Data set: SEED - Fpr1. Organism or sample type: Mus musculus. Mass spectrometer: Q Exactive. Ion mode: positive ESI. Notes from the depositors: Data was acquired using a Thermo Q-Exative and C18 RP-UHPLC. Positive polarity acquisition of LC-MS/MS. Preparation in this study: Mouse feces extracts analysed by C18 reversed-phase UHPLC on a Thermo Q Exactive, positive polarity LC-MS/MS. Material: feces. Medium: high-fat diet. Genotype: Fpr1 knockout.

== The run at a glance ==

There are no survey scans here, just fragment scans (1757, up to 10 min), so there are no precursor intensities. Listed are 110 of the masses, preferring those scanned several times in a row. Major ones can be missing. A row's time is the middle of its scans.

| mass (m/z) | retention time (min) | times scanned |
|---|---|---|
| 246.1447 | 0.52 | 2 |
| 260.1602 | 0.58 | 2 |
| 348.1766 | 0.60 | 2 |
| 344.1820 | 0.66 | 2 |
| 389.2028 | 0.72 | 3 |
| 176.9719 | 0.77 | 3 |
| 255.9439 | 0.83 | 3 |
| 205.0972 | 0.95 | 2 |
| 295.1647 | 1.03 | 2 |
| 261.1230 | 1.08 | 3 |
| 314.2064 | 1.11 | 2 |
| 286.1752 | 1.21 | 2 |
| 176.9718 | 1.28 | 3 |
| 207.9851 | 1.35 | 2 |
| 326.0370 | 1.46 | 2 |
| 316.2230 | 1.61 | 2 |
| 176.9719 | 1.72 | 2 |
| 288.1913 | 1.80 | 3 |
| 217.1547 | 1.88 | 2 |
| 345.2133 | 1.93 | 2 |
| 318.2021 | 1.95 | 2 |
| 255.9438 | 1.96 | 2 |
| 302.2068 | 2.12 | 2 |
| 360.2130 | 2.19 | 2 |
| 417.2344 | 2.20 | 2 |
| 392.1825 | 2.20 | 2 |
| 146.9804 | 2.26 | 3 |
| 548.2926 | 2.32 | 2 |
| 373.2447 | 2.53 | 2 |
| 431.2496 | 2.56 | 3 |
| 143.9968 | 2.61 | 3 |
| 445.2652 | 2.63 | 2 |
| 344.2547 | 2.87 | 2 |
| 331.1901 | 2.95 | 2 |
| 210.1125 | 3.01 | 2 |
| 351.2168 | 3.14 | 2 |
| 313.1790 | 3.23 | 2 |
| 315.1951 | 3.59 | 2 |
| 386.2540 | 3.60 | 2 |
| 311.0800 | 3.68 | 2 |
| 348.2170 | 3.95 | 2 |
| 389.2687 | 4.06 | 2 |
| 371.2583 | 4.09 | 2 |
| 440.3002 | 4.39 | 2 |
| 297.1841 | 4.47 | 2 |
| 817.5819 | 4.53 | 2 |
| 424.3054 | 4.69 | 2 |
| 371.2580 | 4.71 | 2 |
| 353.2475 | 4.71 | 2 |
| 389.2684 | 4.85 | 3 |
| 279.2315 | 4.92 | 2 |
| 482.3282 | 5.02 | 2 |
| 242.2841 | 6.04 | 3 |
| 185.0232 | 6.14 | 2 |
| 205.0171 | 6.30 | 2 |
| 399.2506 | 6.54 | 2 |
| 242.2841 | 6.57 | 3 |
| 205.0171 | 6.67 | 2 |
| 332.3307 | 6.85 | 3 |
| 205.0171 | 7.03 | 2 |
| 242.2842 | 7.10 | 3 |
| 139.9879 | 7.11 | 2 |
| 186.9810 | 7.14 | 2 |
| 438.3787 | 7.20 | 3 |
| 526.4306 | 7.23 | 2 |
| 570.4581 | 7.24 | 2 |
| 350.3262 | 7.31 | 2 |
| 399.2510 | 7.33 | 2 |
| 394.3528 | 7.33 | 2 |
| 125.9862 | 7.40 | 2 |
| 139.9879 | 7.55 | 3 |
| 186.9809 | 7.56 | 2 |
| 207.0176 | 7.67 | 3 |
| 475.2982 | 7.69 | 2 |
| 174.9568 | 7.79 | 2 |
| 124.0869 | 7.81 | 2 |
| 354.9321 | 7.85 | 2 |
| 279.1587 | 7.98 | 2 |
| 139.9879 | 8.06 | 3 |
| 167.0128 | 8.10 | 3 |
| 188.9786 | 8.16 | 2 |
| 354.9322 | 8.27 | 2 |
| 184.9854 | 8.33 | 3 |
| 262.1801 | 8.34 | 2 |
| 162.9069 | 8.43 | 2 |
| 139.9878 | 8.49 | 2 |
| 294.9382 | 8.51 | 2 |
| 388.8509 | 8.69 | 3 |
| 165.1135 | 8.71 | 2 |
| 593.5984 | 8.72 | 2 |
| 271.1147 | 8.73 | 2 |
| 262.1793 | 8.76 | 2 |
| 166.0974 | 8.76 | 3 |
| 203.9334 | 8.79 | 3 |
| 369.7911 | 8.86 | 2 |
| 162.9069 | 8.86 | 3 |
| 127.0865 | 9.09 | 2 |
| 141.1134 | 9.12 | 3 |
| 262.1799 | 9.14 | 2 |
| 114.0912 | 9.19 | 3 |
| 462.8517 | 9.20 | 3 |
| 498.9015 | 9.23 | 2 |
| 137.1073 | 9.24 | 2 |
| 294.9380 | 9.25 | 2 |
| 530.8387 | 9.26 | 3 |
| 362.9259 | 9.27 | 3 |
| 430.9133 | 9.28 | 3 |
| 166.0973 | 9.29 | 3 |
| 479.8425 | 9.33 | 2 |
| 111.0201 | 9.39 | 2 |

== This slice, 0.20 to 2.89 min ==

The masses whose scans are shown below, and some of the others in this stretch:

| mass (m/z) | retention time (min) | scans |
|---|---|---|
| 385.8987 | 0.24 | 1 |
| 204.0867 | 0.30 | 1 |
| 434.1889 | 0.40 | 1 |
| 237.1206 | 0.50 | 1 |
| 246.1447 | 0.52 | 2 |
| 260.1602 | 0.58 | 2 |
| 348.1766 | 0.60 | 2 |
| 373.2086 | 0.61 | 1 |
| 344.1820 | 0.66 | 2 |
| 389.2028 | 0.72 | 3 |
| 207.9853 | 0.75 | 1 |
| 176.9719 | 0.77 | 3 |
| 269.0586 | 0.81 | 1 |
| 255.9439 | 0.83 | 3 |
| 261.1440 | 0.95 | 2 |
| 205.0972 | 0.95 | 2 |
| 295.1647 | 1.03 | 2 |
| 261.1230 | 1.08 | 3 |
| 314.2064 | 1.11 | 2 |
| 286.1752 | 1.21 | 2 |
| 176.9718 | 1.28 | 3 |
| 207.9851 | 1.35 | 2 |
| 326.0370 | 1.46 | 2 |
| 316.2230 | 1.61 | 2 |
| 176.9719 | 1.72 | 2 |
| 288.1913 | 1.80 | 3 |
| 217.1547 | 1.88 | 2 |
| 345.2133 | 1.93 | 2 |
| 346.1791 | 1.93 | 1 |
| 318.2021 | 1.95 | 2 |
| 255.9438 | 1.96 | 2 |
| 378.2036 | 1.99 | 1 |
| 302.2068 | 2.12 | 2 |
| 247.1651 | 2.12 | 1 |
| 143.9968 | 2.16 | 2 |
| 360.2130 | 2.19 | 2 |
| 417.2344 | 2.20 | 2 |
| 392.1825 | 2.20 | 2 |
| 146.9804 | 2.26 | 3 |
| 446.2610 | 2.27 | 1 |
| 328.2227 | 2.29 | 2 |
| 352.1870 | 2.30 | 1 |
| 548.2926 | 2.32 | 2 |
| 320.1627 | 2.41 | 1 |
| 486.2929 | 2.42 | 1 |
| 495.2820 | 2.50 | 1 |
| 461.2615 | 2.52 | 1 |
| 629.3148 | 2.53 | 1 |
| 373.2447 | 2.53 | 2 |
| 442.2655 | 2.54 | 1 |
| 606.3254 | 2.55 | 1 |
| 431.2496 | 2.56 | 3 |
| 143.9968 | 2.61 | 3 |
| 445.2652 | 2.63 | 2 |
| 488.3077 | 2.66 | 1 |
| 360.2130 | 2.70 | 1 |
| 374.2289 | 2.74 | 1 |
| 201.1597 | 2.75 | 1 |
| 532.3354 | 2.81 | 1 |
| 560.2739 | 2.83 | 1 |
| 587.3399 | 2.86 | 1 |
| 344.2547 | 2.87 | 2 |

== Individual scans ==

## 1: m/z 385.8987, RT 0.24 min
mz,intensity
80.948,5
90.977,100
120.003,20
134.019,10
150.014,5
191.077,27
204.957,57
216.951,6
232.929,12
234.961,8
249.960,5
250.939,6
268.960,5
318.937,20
Likely inorganic or metal-containing ion. Estimated probability 0.65.

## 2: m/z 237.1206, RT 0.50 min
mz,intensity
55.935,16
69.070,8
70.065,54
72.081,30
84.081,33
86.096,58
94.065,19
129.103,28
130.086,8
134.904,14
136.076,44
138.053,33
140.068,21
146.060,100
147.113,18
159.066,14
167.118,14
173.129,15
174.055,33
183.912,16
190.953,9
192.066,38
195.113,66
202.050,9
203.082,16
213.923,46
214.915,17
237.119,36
Ion C10H18N2NaO3+, likely [M+Na]+ of C10H18N2O3; structure open. Estimated probability 0.82. Likely class: Carboxylic acids and derivatives. This ion alone may not settle the call.
Peak assignments:
- 69.070 C5H9+ (C5H9N2NaO3 lost)
- 70.065 C4H8N+ (C6H10NNaO3 lost)
- 72.081 C4H10N+ (C6H8NNaO3 lost)
- 84.081 C5H10N+ (C5H8NNaO3 lost)
- 86.096 C5H12N+ (C5H6NNaO3 lost)
- 94.065 C6H8N+ (C4H10NNaO3 lost)
- 129.103 C6H13N2O+ (C4H5NaO2 lost)
- 130.086 C6H12NO2+ (C4H6NNaO lost)
- 136.076 C8H10NO+
- 138.053 C5H9NNaO2+ (C5H9NO lost)
- 140.068 C5H11NNaO2+ (C5H7NO lost)
- 146.060 C9H8NO+
- 147.113 C6H15N2O2+ (C4H3NaO lost)
- 167.118 C9H15N2O+ (CH3NaO2 lost)
- 173.129 C8H17N2O2+ (C2HNaO lost)
- 195.113 C10H15N2O2+
- 237.119 precursor

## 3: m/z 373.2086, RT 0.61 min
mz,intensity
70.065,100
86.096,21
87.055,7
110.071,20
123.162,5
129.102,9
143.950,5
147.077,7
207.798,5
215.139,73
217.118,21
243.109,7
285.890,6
Ion C16H29N4O6+, likely [M+H]+ of C16H28N4O6; structure open. Estimated probability 0.95. Likely class: Polypeptides.
Structure candidates for C16H28N4O6 [M+H]+, most likely first:
- CC(NC(=O)C(N)CO)C(=O)N1CCCC1C(=O)NC(C(=O)O)C(C)C (in silico) (0.06)
- CC(N)C(=O)NC(CO)C(=O)N1CCCC1C(=O)NC(C(=O)O)C(C)C (in silico) (0.06)
- other (0.88)
Peak assignments:
- 70.065 C4H8N+
- 86.096 C5H12N+
- 87.055 C3H7N2O+
- 110.071 C5H8N3+
- 129.102 C6H13N2O+
- 147.077 C5H11N2O3+
- 215.139 C10H19N2O3+ (C6H10N2O3 lost)
- 217.118 C9H17N2O4+ (C7H12N2O2 lost)
- 243.109 C9H15N4O4+ (C7H14O2 lost)

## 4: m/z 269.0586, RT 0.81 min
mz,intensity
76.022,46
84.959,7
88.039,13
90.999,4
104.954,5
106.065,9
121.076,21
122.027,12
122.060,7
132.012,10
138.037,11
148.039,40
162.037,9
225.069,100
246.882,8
Ion C11H13N2O4S+, likely [M+H]+ of C11H12N2O4S; structure open. Estimated probability 0.88. Likely class: Carboxylic acids and derivatives.
Peak assignments:
- 76.022 C2H6NS+ (C9H7NO4 lost)
- 88.039 C3H6NO2+ (C8H7NO2S lost)
- 106.065 C7H8N+ (C4H5NO4S lost)
- 121.076 C7H9N2+ (C4H4O4S lost)
- 122.027 C3H8NO2S+ (C8H5NO2 lost)
- 122.060 C7H8NO+ (C4H5NO3S lost)
- 132.012 C4H6NO2S+ (C7H7NO2 lost)
- 138.037 C7H8NS+ (C4H5NO4 lost)
- 148.039 C8H6NO2+ (C3H7NO2S lost)
- 162.037 C9H8NS+ (C2H5NO4 lost)
- 225.069 C10H13N2O2S+ (CO2 lost)

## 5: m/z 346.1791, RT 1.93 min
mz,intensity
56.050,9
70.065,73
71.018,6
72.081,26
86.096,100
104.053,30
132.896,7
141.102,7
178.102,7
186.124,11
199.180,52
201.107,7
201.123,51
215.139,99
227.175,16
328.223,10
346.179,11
Ion C15H28N3O4S+, likely [M+H]+ of C15H27N3O4S; structure open. Estimated probability 0.95.
Structure candidates for C15H27N3O4S [M+H]+, most likely first:
- Met-Pro-Val, CSCCC(N)C(=O)N1CCCC1C(=O)NC(C(=O)O)C(C)C (0.32)
- other (0.68)
Peak assignments:
- 56.050 C3H6N+
- 70.065 C4H8N+
- 72.081 C4H10N+
- 86.096 C5H12N+
- 104.053 C4H10NS+
- 141.102 C7H13N2O+
- 186.124 C8H16N3O2+ (C7H12O2S lost)
- 199.180 C11H23N2O+ (C4H5NO3S lost)
- 201.123 C9H17N2O3+ (C6H11NOS lost)
- 215.139 C10H19N2O3+ (C5H9NOS lost)
- 227.175 C12H23N2O2+ (C3H5NO2S lost)
- 346.179 precursor

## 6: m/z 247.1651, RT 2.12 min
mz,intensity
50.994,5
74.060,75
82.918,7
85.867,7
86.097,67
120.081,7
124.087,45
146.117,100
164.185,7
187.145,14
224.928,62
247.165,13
Ion C11H23N2O4+, likely [M+H]+ of C11H22N2O4; structure open. Estimated probability 0.94. Likely class: Carboxylic acids and derivatives.
Structure candidates for C11H22N2O4 [M+H]+, most likely first:
- COC(=O)C(CC(C)C)NC(=O)C(N)C(C)O (in silico) (0.10)
- CCC(C)C(NC(=O)C(N)C(C)O)C(=O)OC (in silico) (0.03)
- other (0.87)
Peak assignments:
- 74.060 C3H8NO+ (C8H15NO3 lost)
- 86.097 C5H12N+ (C6H11NO4 lost)
- 120.081 C8H10N+
- 146.117 C7H16NO2+ (C4H7NO2 lost)
- 187.145 C9H19N2O2+ (C2H4O2 lost)
- 247.165 precursor

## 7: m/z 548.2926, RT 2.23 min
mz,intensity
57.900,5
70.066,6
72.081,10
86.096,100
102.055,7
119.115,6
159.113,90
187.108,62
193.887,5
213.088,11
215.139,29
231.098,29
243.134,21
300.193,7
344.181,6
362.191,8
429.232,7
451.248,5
Ion C23H42N5O10+, likely [M+H]+ of C23H41N5O10; structure open. Estimated probability 0.91. Likely class: Carboxylic acids and derivatives.
Structure candidates for C23H41N5O10 [M+H]+, most likely first:
- CC(C)CC(NC(=O)C(NC(=O)C(N)CO)C(C)C)C(=O)NC(CCC(=O)O)C(=O)NC(C(=O)O)C(C)O (in silico) (0.14)
- other (0.86)
Peak assignments:
- 70.066 C4H8N+
- 72.081 C4H10N+
- 86.096 C5H12N+
- 102.055 C4H8NO2+
- 159.113 C7H15N2O2+
- 187.108 C8H15N2O3+
- 213.088 C9H13N2O4+
- 215.139 C10H19N2O3+
- 231.098 C9H15N2O5+
- 243.134 C11H19N2O4+
- 344.181 C15H26N3O6+
- 362.191 C15H28N3O7+ (C8H14N2O3 lost)

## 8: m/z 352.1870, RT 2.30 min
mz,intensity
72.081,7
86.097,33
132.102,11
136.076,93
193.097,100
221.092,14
Ion C17H26N3O5+, likely [M+H]+ of C17H25N3O5; structure open. Estimated probability 0.95.
Structure candidates for C17H25N3O5 [M+H]+, most likely first:
- Gly-Tyr-Ile, CCC(C)C(NC(=O)C(Cc1ccc(O)cc1)NC(=O)CN)C(=O)O (0.11)
- Gly-Tyr-Leu, CC(C)CC(NC(=O)C(Cc1ccc(O)cc1)NC(=O)CN)C(=O)O (0.10)
- other (0.79)
Peak assignments:
- 72.081 C4H10N+
- 86.097 C5H12N+
- 132.102 C6H14NO2+
- 136.076 C8H10NO+
- 193.097 C10H13N2O2+ (C7H13NO3 lost)
- 221.092 C11H13N2O3+ (C6H13NO2 lost)

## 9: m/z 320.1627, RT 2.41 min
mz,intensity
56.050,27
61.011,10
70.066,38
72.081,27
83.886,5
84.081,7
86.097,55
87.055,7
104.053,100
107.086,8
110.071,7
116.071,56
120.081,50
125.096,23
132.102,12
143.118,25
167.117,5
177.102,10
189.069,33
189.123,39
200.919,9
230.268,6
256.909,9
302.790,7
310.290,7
Ion C13H26N3O4S+, likely [M+H]+ of C13H25N3O4S; structure open. Estimated probability 0.97. Likely class: Carboxylic acids and derivatives.
Peak assignments:
- 56.050 C3H6N+
- 61.011 C2H5S+
- 70.066 C4H8N+
- 72.081 C4H10N+
- 84.081 C5H10N+
- 86.097 C5H12N+
- 87.055 C3H7N2O+
- 104.053 C4H10NS+
- 107.086 C8H11+
- 110.071 C5H8N3+
- 116.071 C5H10NO2+
- 120.081 C8H10N+
- 125.096 C8H13O+ (C5H13N3O3S lost)
- 132.102 C6H14NO2+ (C7H12N2O2S lost)
- 143.118 C7H15N2O+ (C6H11NO3S lost)
- 167.117 C9H15N2O+ (C4H11NO3S lost)
- 177.102 C10H13N2O+
- 189.069 C7H13N2O2S+ (C6H13NO2 lost)
- 189.123 C8H17N2O3+ (C5H9NOS lost)

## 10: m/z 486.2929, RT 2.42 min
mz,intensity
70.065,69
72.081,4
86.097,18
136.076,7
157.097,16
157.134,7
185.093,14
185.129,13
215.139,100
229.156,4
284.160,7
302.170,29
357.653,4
Ion C22H40N5O7+, likely [M+H]+ of C22H39N5O7; structure open. Estimated probability 0.98. Likely class: Polypeptides.
Structure candidates for C22H39N5O7 [M+H]+, most likely first:
- CC(C)CC(NC(=O)C(C)N)C(=O)NC(CO)C(=O)N1CCCC1C(=O)NC(C(=O)O)C(C)C (in silico) (0.06)
- CC(C)CC(N)C(=O)NC(C)C(=O)NC(CO)C(=O)N1CCCC1C(=O)NC(C(=O)O)C(C)C (in silico) (0.06)
- other (0.88)
Peak assignments:
- 70.065 C4H8N+
- 72.081 C4H10N+
- 86.097 C5H12N+
- 136.076 C8H10NO+
- 157.097 C7H13N2O2+
- 157.134 C8H17N2O+
- 185.093 C8H13N2O3+
- 185.129 C9H17N2O2+
- 215.139 C10H19N2O3+
- 284.160 C13H22N3O4+
- 302.170 C13H24N3O5+ (C9H16N2O2 lost)

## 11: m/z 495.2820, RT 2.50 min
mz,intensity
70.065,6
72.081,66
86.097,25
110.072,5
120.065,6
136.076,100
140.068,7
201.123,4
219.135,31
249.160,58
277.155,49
Ion C24H39N4O7+, likely [M+H]+ of C24H38N4O7; structure open. Estimated probability 0.99.
Peak assignments:
- 70.065 C4H8N+
- 72.081 C4H10N+
- 86.097 C5H12N+
- 110.072 C5H8N3+
- 120.065 C4H10NO3+
- 136.076 C8H10NO+
- 201.123 C9H17N2O3+
- 219.135 C9H19N2O4+
- 249.160 C14H21N2O2+
- 277.155 C15H21N2O3+

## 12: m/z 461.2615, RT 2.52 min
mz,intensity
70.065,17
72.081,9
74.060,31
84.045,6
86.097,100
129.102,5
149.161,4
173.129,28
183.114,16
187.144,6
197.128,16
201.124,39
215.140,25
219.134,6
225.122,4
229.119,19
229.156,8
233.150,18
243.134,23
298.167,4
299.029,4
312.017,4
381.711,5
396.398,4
Ion C20H37N4O8+, likely [M+H]+ of C20H36N4O8; structure open. Estimated probability 0.95.
Structure candidates for C20H36N4O8 [M+H]+, most likely first:
- CC(C)CC(NC(=O)C(NC(=O)C(NC(=O)C(N)CCC(=O)O)C(C)C)C(C)O)C(=O)O (in silico) (0.08)
- CCC(C)C(NC(=O)C(NC(=O)C(NC(=O)C(N)CCC(=O)O)C(C)C)C(C)O)C(=O)O (in silico) (0.03)
- other (0.89)
Peak assignments:
- 70.065 C4H8N+
- 72.081 C4H10N+
- 74.060 C3H8NO+
- 84.045 C4H6NO+
- 86.097 C5H12N+
- 129.102 C6H13N2O+
- 173.129 C8H17N2O2+
- 183.114 C9H15N2O2+
- 187.144 C9H19N2O2+
- 197.128 C10H17N2O2+
- 201.124 C9H17N2O3+
- 215.140 C10H19N2O3+
- 219.134 C9H19N2O4+
- 229.119 C10H17N2O4+
- 229.156 C11H21N2O3+
- 233.150 C10H21N2O4+
- 243.134 C11H19N2O4+

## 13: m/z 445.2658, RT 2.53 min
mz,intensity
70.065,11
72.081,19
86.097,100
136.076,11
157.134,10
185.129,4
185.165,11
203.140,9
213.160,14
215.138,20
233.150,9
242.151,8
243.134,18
Ion C20H37N4O7+, likely [M+H]+ of C20H36N4O7; structure open. Estimated probability 0.95.
Peak assignments:
- 70.065 C4H8N+
- 72.081 C4H10N+
- 86.097 C5H12N+
- 136.076 C8H10NO+
- 157.134 C8H17N2O+
- 185.129 C9H17N2O2+
- 185.165 C10H21N2O+
- 203.140 C9H19N2O3+
- 213.160 C11H21N2O2+
- 215.138 C10H19N2O3+
- 233.150 C10H21N2O4+
- 242.151 C11H20N3O3+
- 243.134 C11H19N2O4+

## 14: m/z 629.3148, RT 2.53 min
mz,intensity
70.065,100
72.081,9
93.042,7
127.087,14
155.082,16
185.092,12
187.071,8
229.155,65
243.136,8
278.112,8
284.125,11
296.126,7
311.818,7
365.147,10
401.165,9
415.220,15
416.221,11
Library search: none. Formula: undetermined. Small ions: 155.082 C7H11N2O2+, 127.087 C6H11N2O+, 72.081 C4H10N+, 70.065 C4H8N+. Often a marker: 70.065 (proline immonium); isomers are possible.

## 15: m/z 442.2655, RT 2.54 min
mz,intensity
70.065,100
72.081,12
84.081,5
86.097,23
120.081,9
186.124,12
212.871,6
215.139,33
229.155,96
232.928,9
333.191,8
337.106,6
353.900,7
Ion C20H36N5O6+, likely [M+H]+ of C20H35N5O6; structure open. Estimated probability 0.96.
Structure candidates for C20H35N5O6 [M+H]+, most likely first:
- CCC(C)C(NC(=O)C1CCCN1C(=O)C(NC(=O)C(N)CC(N)=O)C(C)C)C(=O)O (in silico) (0.10)
- CC(C)CC(NC(=O)C1CCCN1C(=O)C(NC(=O)C(N)CC(N)=O)C(C)C)C(=O)O (in silico) (0.05)
- other (0.85)
Peak assignments:
- 70.065 C4H8N+
- 72.081 C4H10N+
- 84.081 C5H10N+
- 86.097 C5H12N+
- 120.081 C8H10N+
- 186.124 C8H16N3O2+
- 215.139 C10H19N2O3+
- 229.155 C11H21N2O3+

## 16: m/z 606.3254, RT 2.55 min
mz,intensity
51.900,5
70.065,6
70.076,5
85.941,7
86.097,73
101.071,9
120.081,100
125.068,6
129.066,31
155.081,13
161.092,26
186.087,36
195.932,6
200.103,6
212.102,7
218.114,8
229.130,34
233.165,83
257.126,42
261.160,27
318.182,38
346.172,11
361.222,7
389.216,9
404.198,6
Ion C28H44N7O8+, likely [M+H]+ of C28H43N7O8; structure open. Estimated probability 0.95. Likely class: Polypeptides.
Peak assignments:
- 70.065 C4H8N+
- 86.097 C5H12N+
- 101.071 C4H9N2O+
- 120.081 C8H10N+
- 129.066 C5H9N2O2+
- 155.081 C7H11N2O2+
- 161.092 C6H13N2O3+
- 186.087 C7H12N3O3+
- 200.103 C8H14N3O3+
- 212.102 C9H14N3O3+
- 229.130 C9H17N4O3+
- 233.165 C14H21N2O+
- 257.126 C12H19NO5+•
- 261.160 C15H21N2O2+
- 318.182 C17H24N3O3+
- 346.172 C13H24N5O6+
- 389.216 C19H33O8+

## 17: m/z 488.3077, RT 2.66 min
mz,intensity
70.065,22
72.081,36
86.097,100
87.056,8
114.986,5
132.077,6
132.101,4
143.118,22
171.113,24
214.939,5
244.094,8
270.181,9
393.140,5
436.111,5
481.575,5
Ion C22H42N5O7+, likely [M+H]+ of C22H41N5O7; structure open. Estimated probability 0.95. Likely class: Carboxylic acids and derivatives.
Peak assignments:
- 70.065 C4H8N+
- 72.081 C4H10N+
- 86.097 C5H12N+
- 87.056 C3H7N2O+
- 132.077 C4H10N3O2+
- 143.118 C7H15N2O+
- 171.113 C8H15N2O2+
- 244.094 C9H14N3O5+
- 270.181 C13H24N3O3+

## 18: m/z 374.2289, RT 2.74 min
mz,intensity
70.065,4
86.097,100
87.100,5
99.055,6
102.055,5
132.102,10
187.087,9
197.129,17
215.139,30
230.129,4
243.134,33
Ion C17H32N3O6+, likely [M+H]+ of C17H31N3O6; structure open. Estimated probability 0.97.
Peak assignments:
- 70.065 C4H8N+
- 86.097 C5H12N+
- 99.055 C4H7N2O+
- 102.055 C4H8NO2+
- 132.102 C6H14NO2+
- 187.087 C11H11N2O+
- 197.129 C10H17N2O2+ (C7H15NO4 lost)
- 215.139 C10H19N2O3+ (C7H13NO3 lost)
- 243.134 C11H19N2O4+ (C6H13NO2 lost)

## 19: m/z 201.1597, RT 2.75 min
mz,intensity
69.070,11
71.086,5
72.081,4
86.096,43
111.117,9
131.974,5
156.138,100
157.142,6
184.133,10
Ion C10H21N2O2+, likely [M+H]+ of C10H20N2O2; structure open. Estimated probability 0.96.
Peak assignments:
- 69.070 C5H9+ (C5H12N2O2 lost)
- 71.086 C5H11+ (C5H10N2O2 lost)
- 72.081 C4H10N+ (C6H11NO2 lost)
- 86.096 C5H12N+ (C5H9NO2 lost)
- 111.117 C8H15+ (C2H6N2O2 lost)
- 156.138 C9H18NO+ (CH3NO lost)
- 184.133 C10H18NO2+ (NH3 lost)

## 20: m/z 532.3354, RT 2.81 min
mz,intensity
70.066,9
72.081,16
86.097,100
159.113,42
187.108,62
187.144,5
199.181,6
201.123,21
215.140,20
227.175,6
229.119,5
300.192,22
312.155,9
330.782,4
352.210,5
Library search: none. Formula: undetermined. Small ions: 159.113 C7H15N2O2+, 86.097 C5H12N+, 72.081 C4H10N+, 70.066 C4H8N+. Often a marker: 86.097 (leucine or isoleucine immonium); isomers are possible.

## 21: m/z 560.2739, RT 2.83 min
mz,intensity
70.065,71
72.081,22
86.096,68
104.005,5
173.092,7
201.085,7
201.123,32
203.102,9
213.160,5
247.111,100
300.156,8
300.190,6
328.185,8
Ion C24H42N5O8S+, likely [M+H]+ of C24H41N5O8S; structure open. Estimated probability 0.95. Likely class: Polypeptides.
Structure candidates for C24H41N5O8S [M+H]+, most likely first:
- CCC(C)C(NC(=O)C(C)NC(=O)C(N)CCC(=O)O)C(=O)N1CCCC1C(=O)NC(CCSC)C(=O)O (0.18)
- CSCCC(NC(=O)C1CCCN1C(=O)C(CC(C)C)NC(=O)C(CCC(=O)O)NC(=O)C(C)N)C(=O)O (in silico) (0.05)
- CCC(C)C(NC(=O)C(CCC(=O)O)NC(=O)C(C)N)C(=O)N1CCCC1C(=O)NC(CCSC)C(=O)O (in silico) (0.03)
- other (0.74)
Peak assignments:
- 70.065 C4H8N+
- 72.081 C4H10N+
- 86.096 C5H12N+
- 173.092 C7H13N2O3+
- 201.123 C9H17N2O3+
- 203.102 C8H15N2O4+
- 213.160 C11H21N2O2+
- 247.111 C10H19N2O3S+
- 300.156 C13H22N3O5+

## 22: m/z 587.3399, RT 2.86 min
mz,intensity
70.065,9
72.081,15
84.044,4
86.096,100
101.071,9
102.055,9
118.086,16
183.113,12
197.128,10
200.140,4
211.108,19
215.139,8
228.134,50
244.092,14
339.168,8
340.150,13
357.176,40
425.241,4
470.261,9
Ion C26H47N6O9+, likely [M+H]+ of C26H46N6O9; structure open. Estimated probability 0.99. Likely class: Polypeptides.
Peak assignments:
- 70.065 C4H8N+
- 72.081 C4H10N+
- 84.044 C4H6NO+
- 86.096 C5H12N+
- 101.071 C4H9N2O+
- 102.055 C4H8NO2+
- 118.086 C5H12NO2+
- 183.113 C9H15N2O2+
- 197.128 C10H17N2O2+
- 211.108 C10H15N2O3+
- 215.139 C10H19N2O3+
- 228.134 C10H18N3O3+
- 244.092 C9H14N3O5+
- 340.150 C15H22N3O6+
- 357.176 C15H25N4O6+
- 470.261 C21H36N5O7+ (C5H11NO2 lost)

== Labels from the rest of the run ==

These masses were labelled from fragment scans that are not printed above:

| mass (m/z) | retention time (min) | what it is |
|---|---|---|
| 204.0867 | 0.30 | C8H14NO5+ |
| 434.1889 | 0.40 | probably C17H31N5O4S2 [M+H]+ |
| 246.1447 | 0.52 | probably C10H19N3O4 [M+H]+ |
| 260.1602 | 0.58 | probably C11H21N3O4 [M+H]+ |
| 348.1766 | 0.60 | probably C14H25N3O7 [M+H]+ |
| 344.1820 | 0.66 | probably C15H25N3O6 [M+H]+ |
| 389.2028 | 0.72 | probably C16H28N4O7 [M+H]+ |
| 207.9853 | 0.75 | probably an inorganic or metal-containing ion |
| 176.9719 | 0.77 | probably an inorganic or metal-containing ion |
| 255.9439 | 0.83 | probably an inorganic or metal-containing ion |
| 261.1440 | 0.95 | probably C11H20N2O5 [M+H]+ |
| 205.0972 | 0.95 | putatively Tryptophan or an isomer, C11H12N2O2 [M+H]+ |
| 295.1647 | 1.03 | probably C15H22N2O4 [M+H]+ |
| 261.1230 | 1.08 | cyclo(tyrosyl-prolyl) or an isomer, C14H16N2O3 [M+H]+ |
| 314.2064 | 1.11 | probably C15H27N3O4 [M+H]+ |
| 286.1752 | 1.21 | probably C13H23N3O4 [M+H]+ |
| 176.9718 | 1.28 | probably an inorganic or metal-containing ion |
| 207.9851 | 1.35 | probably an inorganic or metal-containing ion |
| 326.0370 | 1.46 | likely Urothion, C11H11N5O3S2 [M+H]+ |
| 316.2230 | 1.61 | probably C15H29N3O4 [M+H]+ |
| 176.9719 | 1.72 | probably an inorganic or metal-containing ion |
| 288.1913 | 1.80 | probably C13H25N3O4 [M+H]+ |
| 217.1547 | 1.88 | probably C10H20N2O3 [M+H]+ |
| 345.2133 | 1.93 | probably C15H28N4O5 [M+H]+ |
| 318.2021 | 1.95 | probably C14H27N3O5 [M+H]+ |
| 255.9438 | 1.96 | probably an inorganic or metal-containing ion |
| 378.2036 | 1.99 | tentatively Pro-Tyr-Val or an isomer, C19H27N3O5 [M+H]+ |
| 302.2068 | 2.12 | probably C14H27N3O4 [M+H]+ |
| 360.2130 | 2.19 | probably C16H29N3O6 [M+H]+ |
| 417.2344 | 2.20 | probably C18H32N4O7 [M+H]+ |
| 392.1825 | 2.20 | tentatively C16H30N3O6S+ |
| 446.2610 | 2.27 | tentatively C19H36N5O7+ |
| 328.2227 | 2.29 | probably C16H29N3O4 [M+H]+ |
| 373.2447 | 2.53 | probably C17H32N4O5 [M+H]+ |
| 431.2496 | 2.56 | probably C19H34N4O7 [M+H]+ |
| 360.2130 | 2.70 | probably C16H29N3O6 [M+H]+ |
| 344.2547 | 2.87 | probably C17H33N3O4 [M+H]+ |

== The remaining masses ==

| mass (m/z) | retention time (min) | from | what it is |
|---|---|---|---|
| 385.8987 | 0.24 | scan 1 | probably an inorganic or metal-containing ion |
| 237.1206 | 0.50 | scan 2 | probably C10H18N2O3 [M+Na]+ |
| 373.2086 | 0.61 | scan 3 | probably C16H28N4O6 [M+H]+ |
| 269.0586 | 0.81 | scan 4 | probably C11H12N2O4S [M+H]+ |
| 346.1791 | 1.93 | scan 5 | probably C15H27N3O4S [M+H]+ |
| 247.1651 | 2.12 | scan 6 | probably C11H22N2O4 [M+H]+ |
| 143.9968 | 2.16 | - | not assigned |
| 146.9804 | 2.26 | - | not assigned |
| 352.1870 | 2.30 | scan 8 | probably C17H25N3O5 [M+H]+ |
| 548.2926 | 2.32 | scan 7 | probably C23H41N5O10 [M+H]+ |
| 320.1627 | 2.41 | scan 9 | probably C13H25N3O4S [M+H]+ |
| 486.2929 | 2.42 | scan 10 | probably C22H39N5O7 [M+H]+ |
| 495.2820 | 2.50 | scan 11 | probably C24H38N4O7 [M+H]+ |
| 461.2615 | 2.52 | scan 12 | probably C20H36N4O8 [M+H]+ |
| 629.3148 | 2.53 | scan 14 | not assigned |
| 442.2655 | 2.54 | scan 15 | probably C20H35N5O6 [M+H]+ |
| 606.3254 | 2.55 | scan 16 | probably C28H43N7O8 [M+H]+ |
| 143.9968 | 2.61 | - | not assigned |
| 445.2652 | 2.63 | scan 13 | probably C20H36N4O7 [M+H]+ |
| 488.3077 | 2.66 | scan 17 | probably C22H41N5O7 [M+H]+ |
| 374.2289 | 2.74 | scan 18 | probably C17H31N3O6 [M+H]+ |
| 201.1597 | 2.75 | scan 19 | probably C10H20N2O2 [M+H]+ |
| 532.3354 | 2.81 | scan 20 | not assigned |
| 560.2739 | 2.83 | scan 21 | probably C24H41N5O8S [M+H]+ |
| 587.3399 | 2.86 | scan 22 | probably C26H46N6O9 [M+H]+ |